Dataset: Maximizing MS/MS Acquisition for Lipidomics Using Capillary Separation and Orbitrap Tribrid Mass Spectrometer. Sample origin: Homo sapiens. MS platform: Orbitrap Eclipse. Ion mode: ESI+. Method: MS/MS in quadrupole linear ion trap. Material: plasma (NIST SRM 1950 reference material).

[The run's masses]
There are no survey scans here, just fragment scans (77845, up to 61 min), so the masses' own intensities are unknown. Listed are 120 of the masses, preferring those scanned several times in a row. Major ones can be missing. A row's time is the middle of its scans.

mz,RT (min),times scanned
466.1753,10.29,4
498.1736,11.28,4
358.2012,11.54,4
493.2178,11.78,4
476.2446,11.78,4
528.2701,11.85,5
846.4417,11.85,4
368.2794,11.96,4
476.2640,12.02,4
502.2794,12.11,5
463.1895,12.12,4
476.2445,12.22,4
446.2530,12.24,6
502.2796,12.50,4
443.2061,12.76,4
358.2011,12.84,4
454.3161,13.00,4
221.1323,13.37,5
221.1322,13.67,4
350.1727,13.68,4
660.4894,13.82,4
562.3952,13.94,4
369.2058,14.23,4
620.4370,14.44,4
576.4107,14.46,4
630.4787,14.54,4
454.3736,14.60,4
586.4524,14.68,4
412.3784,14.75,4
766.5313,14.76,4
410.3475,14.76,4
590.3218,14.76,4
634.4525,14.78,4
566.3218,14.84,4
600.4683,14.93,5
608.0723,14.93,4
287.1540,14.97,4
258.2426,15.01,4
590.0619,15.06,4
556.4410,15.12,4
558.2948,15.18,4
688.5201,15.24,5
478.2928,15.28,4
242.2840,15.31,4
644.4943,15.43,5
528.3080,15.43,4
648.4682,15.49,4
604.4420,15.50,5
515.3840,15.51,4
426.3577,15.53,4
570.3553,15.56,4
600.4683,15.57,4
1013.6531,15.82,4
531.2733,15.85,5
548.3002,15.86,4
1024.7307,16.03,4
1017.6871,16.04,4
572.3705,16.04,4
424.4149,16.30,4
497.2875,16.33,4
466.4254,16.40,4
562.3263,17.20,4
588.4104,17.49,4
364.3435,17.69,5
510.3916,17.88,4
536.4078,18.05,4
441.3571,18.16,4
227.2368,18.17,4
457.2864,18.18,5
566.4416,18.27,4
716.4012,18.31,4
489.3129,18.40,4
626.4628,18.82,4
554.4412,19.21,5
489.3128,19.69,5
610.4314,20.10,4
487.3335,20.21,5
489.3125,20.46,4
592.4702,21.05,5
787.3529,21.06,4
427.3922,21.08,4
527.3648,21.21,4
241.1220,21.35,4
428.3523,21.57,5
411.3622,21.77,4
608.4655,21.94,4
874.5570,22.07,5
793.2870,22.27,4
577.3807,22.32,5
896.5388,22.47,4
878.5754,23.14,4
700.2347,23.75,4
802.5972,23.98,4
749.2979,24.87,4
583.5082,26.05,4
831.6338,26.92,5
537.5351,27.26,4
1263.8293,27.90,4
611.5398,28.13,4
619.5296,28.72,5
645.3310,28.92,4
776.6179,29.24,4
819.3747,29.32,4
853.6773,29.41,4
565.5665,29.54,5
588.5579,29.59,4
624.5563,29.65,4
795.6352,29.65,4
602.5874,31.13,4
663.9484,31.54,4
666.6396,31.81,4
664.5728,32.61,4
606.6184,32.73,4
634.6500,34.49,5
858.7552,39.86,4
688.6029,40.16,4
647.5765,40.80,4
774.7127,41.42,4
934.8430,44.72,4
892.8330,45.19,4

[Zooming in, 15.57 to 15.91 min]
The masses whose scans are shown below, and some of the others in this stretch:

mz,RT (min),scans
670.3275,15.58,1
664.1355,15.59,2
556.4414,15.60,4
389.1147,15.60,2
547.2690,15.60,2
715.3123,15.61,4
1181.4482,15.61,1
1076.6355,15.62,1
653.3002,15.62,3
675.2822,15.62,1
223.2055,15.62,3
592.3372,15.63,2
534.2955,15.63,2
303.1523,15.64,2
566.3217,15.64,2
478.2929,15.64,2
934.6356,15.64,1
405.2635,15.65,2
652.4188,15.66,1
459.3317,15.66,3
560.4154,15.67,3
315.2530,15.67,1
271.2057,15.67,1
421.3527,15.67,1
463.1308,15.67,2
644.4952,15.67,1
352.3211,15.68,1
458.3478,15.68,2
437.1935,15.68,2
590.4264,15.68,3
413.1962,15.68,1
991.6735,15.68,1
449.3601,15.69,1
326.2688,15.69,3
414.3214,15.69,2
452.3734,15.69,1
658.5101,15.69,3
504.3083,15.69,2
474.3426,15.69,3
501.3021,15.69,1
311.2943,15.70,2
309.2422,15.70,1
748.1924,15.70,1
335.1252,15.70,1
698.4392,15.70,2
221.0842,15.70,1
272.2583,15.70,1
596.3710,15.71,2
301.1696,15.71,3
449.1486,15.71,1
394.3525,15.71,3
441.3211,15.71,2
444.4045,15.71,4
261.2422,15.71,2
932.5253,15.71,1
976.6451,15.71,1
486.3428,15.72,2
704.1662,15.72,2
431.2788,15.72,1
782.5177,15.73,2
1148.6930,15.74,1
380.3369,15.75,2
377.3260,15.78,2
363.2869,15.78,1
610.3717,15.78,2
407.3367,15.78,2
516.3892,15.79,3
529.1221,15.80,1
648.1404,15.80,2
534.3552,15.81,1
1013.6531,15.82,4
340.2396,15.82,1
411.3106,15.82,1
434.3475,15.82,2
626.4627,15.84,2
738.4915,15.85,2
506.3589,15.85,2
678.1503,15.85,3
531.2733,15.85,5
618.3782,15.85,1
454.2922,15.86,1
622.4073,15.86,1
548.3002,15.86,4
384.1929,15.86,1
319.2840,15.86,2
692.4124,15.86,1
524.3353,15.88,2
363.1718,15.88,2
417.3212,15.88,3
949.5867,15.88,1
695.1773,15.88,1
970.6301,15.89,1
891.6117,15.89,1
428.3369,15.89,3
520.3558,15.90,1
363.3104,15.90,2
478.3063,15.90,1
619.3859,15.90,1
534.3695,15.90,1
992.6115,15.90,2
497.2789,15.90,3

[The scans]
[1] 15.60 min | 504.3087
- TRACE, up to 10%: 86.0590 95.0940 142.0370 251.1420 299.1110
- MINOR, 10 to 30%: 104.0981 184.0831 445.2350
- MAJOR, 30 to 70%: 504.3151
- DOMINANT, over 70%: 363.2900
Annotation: Lipid: LPE 20:3 (C25H46NO7P, [M+H]+).
Peak assignments:
  445.2350 = C22H38O7P+ (C3H9N lost)

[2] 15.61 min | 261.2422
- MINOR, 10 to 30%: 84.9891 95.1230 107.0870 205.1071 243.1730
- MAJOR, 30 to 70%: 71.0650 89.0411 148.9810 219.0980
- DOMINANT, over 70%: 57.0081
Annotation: No confident match or formula.

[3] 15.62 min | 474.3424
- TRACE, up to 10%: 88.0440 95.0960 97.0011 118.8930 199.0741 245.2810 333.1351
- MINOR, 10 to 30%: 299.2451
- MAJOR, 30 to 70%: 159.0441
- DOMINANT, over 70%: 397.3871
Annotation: The ion is C25H48NO7+. A better scan would help confirm this.

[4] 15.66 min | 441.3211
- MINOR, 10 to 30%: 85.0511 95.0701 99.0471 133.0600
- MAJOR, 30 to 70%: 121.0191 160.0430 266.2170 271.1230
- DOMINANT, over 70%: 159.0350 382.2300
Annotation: The ion is C25H45O6+. A better scan would help confirm this. Some main peaks are unassigned, so the spectrum may be mixed.

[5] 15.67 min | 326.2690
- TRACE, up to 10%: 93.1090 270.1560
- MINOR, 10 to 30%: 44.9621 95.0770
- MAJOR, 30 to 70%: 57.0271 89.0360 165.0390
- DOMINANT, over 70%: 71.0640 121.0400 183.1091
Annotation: The ion is C19H36NO3+. A better scan would help confirm this. Some main peaks are unassigned, so the spectrum may be mixed.

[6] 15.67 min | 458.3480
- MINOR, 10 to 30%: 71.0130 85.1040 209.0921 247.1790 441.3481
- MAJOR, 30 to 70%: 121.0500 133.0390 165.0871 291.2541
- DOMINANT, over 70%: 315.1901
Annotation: The ion is C25H48NO6+. A better scan would help confirm this. Some main peaks are unassigned, so the spectrum may be mixed.

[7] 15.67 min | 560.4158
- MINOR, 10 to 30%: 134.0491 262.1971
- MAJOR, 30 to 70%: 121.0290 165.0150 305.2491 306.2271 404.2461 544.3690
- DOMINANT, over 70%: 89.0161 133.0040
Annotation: The ion is C30H58NO8+. A better scan would help confirm this. Some main peaks are unassigned, so the spectrum may be mixed.

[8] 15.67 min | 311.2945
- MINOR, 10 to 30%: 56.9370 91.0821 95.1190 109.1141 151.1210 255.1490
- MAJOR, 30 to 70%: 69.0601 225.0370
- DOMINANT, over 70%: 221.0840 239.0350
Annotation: Best ion formula, uncertain: C20H39O2+. Some main peaks are unassigned, so the spectrum may be mixed.

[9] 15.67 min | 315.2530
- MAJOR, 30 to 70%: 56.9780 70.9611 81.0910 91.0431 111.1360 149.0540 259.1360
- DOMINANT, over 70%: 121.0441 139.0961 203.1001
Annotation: Best ion formula, uncertain: C18H35O4+. A better scan would help confirm this. Some main peaks are unassigned, so the spectrum may be mixed.

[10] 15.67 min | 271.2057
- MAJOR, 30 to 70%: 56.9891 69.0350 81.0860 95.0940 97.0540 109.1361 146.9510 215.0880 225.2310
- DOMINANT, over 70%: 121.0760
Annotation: No confident match or formula.

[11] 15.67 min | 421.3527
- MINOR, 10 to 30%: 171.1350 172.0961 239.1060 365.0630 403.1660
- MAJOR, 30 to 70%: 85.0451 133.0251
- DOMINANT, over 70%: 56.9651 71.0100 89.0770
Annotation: No confident match or formula.

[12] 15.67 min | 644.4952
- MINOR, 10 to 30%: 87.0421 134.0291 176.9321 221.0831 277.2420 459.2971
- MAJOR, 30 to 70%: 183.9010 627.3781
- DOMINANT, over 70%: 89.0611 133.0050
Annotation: Best ion formula, uncertain: C32H70NO11+. A better scan would help confirm this. Some main peaks are unassigned, so the spectrum may be mixed.

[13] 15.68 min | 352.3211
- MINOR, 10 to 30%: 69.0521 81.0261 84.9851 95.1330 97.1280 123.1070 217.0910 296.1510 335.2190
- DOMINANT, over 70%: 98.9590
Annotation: The ion is C22H42NO2+. A better scan would help confirm this. Some main peaks are unassigned, so the spectrum may be mixed.

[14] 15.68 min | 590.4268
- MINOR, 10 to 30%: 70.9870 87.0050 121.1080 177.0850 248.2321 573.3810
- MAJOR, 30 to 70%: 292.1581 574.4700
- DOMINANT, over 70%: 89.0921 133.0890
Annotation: The ion is C31H60NO9+. A better scan would help confirm this. Some main peaks are unassigned, so the spectrum may be mixed.

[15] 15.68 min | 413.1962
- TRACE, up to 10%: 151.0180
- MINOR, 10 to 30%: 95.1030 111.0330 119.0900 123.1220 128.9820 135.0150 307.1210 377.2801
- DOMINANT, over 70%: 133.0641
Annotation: Best ion formula, uncertain: C24H29O6+.
Peak assignments:
  128.9820 = C4HO5+
  133.0641 = C9H9O+

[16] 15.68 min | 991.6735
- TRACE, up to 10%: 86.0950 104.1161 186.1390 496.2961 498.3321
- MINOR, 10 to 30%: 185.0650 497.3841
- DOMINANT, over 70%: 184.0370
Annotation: Best ion formula, uncertain: C48H101N2O14P2+. Another ion of the same compound would help confirm this.
Peak assignments:
  184.0370 = C4H11NO5P+
  185.0650 = C5H13O7+
  496.2961 = C30H43NO3P+
  498.3321 = C27H49NO5P+

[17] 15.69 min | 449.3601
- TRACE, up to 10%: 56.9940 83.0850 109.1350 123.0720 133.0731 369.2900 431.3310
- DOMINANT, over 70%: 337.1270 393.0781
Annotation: The ion is C26H50NaO4+. Another ion of the same compound would help confirm this.

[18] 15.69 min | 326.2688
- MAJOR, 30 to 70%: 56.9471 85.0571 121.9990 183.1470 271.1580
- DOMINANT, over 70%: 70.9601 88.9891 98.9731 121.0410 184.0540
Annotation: The ion is C19H36NO3+. A better scan would help confirm this. Some main peaks are unassigned, so the spectrum may be mixed.

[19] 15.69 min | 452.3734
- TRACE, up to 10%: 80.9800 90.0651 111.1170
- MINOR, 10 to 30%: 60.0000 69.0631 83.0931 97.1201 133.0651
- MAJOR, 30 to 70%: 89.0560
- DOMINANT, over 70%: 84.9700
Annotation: Best ion formula, uncertain: C27H50NO4+.

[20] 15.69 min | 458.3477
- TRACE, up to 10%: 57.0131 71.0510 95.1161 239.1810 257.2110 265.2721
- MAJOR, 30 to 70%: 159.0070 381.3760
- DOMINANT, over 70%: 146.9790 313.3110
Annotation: The ion is C25H48NO6+. A better scan would help confirm this.

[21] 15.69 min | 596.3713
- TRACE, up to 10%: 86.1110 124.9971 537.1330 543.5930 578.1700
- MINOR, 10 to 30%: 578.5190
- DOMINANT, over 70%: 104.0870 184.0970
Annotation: Lipid LPC 24:6 (C32H54NO7P, [M+H]+); chains and positions are not fixed. A better scan would help confirm this.
Peak assignments:
  184.0970 = C9H14NO3+

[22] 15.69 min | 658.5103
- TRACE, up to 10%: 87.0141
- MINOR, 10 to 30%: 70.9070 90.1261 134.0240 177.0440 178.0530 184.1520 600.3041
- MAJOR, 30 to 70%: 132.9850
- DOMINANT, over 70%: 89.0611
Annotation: The ion is C33H72NO11+. A better scan would help confirm this. Some main peaks are unassigned, so the spectrum may be mixed.

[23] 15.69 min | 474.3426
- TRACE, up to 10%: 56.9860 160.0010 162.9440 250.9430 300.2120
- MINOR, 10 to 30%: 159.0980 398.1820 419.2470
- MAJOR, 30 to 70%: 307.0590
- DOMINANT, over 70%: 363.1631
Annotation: The ion is C25H48NO7+. A better scan would help confirm this. Some main peaks are unassigned, so the spectrum may be mixed.

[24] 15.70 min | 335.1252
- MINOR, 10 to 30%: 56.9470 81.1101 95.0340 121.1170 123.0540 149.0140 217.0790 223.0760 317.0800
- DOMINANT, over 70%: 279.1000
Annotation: Best ion formula, uncertain: C19H20NaO4+.

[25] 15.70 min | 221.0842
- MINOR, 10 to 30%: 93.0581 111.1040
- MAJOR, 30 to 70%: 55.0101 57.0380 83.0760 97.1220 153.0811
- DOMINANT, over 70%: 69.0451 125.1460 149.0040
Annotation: Unknown.

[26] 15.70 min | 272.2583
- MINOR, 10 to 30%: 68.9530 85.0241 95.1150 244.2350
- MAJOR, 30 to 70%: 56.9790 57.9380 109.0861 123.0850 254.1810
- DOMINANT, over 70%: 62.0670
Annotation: Best ion formula, uncertain: C16H34NO2+. Some main peaks are unassigned, so the spectrum may be mixed.

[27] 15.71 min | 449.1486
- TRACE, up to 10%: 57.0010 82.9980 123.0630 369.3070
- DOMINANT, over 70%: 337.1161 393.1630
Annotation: Candidate ion formulas, none certain: C21H26N2O7P+, score 0.09.

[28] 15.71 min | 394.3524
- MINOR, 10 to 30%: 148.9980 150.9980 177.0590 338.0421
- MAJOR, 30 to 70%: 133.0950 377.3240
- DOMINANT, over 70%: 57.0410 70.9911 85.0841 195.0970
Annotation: The ion is C21H48NO5+. A better scan would help confirm this. Some main peaks are unassigned, so the spectrum may be mixed.

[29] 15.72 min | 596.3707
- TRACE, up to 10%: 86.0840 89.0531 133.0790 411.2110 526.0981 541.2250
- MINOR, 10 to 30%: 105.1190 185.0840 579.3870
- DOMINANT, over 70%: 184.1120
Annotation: Lipid LPC 24:6 (C32H54NO7P, [M+H]+); chains and positions are not fixed. A better scan would help confirm this.
Peak assignments:
  184.1120 = C13H14N+

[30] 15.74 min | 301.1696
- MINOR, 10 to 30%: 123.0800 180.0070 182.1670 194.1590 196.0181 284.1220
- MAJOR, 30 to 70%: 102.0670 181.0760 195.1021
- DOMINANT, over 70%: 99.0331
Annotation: Unassigned.

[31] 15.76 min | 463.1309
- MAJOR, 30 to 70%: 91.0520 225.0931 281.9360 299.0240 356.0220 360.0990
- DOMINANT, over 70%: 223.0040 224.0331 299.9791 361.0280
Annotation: Best ion formula, uncertain: C23H22F3N2O3S+. A better scan would help confirm this.

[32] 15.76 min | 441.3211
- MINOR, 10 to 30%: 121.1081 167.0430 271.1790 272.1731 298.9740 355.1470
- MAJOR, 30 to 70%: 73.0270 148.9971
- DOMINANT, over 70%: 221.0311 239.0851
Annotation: The ion is C25H45O6+. A better scan would help confirm this. Some main peaks are unassigned, so the spectrum may be mixed.

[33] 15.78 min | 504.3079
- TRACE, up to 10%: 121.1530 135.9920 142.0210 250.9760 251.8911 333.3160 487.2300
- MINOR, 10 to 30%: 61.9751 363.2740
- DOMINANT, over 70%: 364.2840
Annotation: C25H47NO7P+; most likely C25H46NO7P as [M+H]+. No structure assigned. Class: Glycerophospholipids. A better scan would help confirm this.
Peak assignments:
  364.2840 = C22H38NO3+

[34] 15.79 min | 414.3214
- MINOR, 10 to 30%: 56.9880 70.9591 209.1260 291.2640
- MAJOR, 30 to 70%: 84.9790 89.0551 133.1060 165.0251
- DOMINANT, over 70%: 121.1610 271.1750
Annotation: The ion is C23H44NO5+. A better scan would help confirm this. Some main peaks are unassigned, so the spectrum may be mixed.

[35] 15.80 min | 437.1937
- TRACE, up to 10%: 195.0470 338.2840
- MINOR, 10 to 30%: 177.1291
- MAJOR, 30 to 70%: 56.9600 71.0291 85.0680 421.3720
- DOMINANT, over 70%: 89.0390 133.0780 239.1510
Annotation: Best ion formula, uncertain: C24H30NaO6+. A better scan would help confirm this. Some main peaks are unassigned, so the spectrum may be mixed.

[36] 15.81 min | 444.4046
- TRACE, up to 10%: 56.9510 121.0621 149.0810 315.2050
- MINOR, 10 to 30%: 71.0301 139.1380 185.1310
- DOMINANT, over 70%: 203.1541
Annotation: The ion is C26H54NO4+. A better scan would help confirm this. Some main peaks are unassigned, so the spectrum may be mixed.

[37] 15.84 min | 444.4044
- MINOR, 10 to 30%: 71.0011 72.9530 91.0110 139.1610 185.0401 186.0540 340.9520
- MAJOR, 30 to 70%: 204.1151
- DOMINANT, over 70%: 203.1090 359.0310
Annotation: Best ion formula, uncertain: C26H54NO4+. A better scan would help confirm this. Some main peaks are unassigned, so the spectrum may be mixed.

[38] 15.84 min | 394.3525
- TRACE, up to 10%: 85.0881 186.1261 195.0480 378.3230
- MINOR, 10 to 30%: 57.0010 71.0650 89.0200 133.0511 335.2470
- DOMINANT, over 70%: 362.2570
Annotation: The ion is C21H48NO5+. A better scan would help confirm this. Some main peaks are unassigned, so the spectrum may be mixed.

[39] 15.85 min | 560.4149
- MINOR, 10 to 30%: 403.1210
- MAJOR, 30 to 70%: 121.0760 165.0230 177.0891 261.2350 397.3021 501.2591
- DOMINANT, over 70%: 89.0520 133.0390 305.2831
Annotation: Best ion formula, uncertain: C30H58NO8+. A better scan would help confirm this. Some main peaks are unassigned, so the spectrum may be mixed.

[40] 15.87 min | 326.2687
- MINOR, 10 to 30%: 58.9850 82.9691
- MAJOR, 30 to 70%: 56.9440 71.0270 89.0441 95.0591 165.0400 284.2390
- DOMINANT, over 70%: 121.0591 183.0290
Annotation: The ion is C19H36NO3+. A better scan would help confirm this. Some main peaks are unassigned, so the spectrum may be mixed.

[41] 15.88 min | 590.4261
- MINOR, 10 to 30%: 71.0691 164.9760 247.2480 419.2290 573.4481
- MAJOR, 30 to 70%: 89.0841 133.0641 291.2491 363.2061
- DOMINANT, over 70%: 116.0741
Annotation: No confident match or formula.

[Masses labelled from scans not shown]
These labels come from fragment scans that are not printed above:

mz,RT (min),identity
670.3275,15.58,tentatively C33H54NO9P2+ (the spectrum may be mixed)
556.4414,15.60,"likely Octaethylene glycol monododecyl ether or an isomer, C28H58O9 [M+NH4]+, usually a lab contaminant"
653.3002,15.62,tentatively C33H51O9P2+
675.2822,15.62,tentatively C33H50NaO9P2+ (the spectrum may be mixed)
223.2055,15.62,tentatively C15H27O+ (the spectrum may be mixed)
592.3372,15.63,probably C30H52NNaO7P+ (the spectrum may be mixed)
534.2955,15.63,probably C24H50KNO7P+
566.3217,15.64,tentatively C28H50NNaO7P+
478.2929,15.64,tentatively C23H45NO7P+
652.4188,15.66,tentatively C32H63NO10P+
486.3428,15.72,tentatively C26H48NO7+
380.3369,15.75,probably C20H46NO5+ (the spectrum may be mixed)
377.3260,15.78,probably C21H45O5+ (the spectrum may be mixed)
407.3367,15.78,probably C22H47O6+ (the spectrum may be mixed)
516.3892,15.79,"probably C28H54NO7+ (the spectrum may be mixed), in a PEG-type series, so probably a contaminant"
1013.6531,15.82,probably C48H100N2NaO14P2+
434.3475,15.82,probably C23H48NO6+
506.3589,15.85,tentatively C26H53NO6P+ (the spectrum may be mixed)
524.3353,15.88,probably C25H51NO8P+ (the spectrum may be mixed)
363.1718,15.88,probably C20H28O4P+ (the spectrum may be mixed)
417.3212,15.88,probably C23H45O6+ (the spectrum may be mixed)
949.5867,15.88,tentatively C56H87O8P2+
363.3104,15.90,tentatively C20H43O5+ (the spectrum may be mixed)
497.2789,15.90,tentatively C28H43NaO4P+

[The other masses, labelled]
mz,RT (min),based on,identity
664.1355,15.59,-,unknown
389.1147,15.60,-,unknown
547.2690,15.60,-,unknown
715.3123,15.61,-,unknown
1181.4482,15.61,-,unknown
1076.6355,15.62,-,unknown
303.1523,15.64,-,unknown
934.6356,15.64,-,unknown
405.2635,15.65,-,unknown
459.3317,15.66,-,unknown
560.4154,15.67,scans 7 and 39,"probably C30H58NO8+ (the spectrum may be mixed), in a PEG-type series, so probably a contaminant"
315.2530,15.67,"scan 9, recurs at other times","tentatively C18H35O4+ (the spectrum may be mixed) (perhaps background, or a peak's tail)"
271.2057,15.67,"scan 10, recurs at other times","unknown (perhaps background, or a peak's tail)"
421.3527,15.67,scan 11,unknown
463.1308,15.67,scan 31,tentatively C23H22F3N2O3S+
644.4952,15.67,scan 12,tentatively C32H70NO11+ (the spectrum may be mixed)
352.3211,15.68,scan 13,probably C22H42NO2+ (the spectrum may be mixed)
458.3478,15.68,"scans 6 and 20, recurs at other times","probably C25H48NO6+ (the spectrum may be mixed) (perhaps background, or a peak's tail)"
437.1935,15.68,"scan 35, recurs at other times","tentatively C24H30NaO6+ (the spectrum may be mixed) (perhaps background, or a peak's tail)"
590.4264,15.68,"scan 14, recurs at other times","probably C31H60NO9+ (the spectrum may be mixed) (perhaps background, or a peak's tail)"
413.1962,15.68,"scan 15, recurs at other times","tentatively C24H29O6+ (perhaps background, or a peak's tail)"
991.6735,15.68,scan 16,tentatively C48H101N2O14P2+
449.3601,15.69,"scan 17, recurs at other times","probably C26H50NaO4+ (perhaps background, or a peak's tail)"
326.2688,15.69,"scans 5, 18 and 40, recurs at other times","probably C19H36NO3+ (the spectrum may be mixed) (perhaps background, or a peak's tail)"
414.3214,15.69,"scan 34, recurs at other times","probably C23H44NO5+ (the spectrum may be mixed) (perhaps background, or a peak's tail)"
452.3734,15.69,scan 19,tentatively C27H50NO4+
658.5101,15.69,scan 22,probably C33H72NO11+ (the spectrum may be mixed)
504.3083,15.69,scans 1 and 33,"LPE 20:3, C25H46NO7P [M+H]+"
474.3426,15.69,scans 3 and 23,probably C25H48NO7+
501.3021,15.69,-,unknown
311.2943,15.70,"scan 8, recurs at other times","tentatively C20H39O2+ (the spectrum may be mixed) (perhaps background, or a peak's tail)"
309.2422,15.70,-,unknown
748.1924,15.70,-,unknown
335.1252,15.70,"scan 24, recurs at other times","tentatively C19H20NaO4+ (perhaps background, or a peak's tail)"
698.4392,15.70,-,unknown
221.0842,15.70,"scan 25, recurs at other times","unknown (perhaps background, or a peak's tail)"
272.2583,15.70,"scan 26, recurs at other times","tentatively C16H34NO2+ (the spectrum may be mixed) (perhaps background, or a peak's tail)"
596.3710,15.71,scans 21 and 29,"likely LPC 24:6, C32H54NO7P [M+H]+"
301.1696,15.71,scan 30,unknown
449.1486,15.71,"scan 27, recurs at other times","unknown (perhaps background, or a peak's tail)"
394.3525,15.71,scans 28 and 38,probably C21H48NO5+ (the spectrum may be mixed)
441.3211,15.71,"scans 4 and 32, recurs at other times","probably C25H45O6+ (the spectrum may be mixed) (perhaps background, or a peak's tail)"
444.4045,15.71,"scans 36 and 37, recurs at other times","probably C26H54NO4+ (the spectrum may be mixed) (perhaps background, or a peak's tail)"
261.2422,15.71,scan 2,unknown
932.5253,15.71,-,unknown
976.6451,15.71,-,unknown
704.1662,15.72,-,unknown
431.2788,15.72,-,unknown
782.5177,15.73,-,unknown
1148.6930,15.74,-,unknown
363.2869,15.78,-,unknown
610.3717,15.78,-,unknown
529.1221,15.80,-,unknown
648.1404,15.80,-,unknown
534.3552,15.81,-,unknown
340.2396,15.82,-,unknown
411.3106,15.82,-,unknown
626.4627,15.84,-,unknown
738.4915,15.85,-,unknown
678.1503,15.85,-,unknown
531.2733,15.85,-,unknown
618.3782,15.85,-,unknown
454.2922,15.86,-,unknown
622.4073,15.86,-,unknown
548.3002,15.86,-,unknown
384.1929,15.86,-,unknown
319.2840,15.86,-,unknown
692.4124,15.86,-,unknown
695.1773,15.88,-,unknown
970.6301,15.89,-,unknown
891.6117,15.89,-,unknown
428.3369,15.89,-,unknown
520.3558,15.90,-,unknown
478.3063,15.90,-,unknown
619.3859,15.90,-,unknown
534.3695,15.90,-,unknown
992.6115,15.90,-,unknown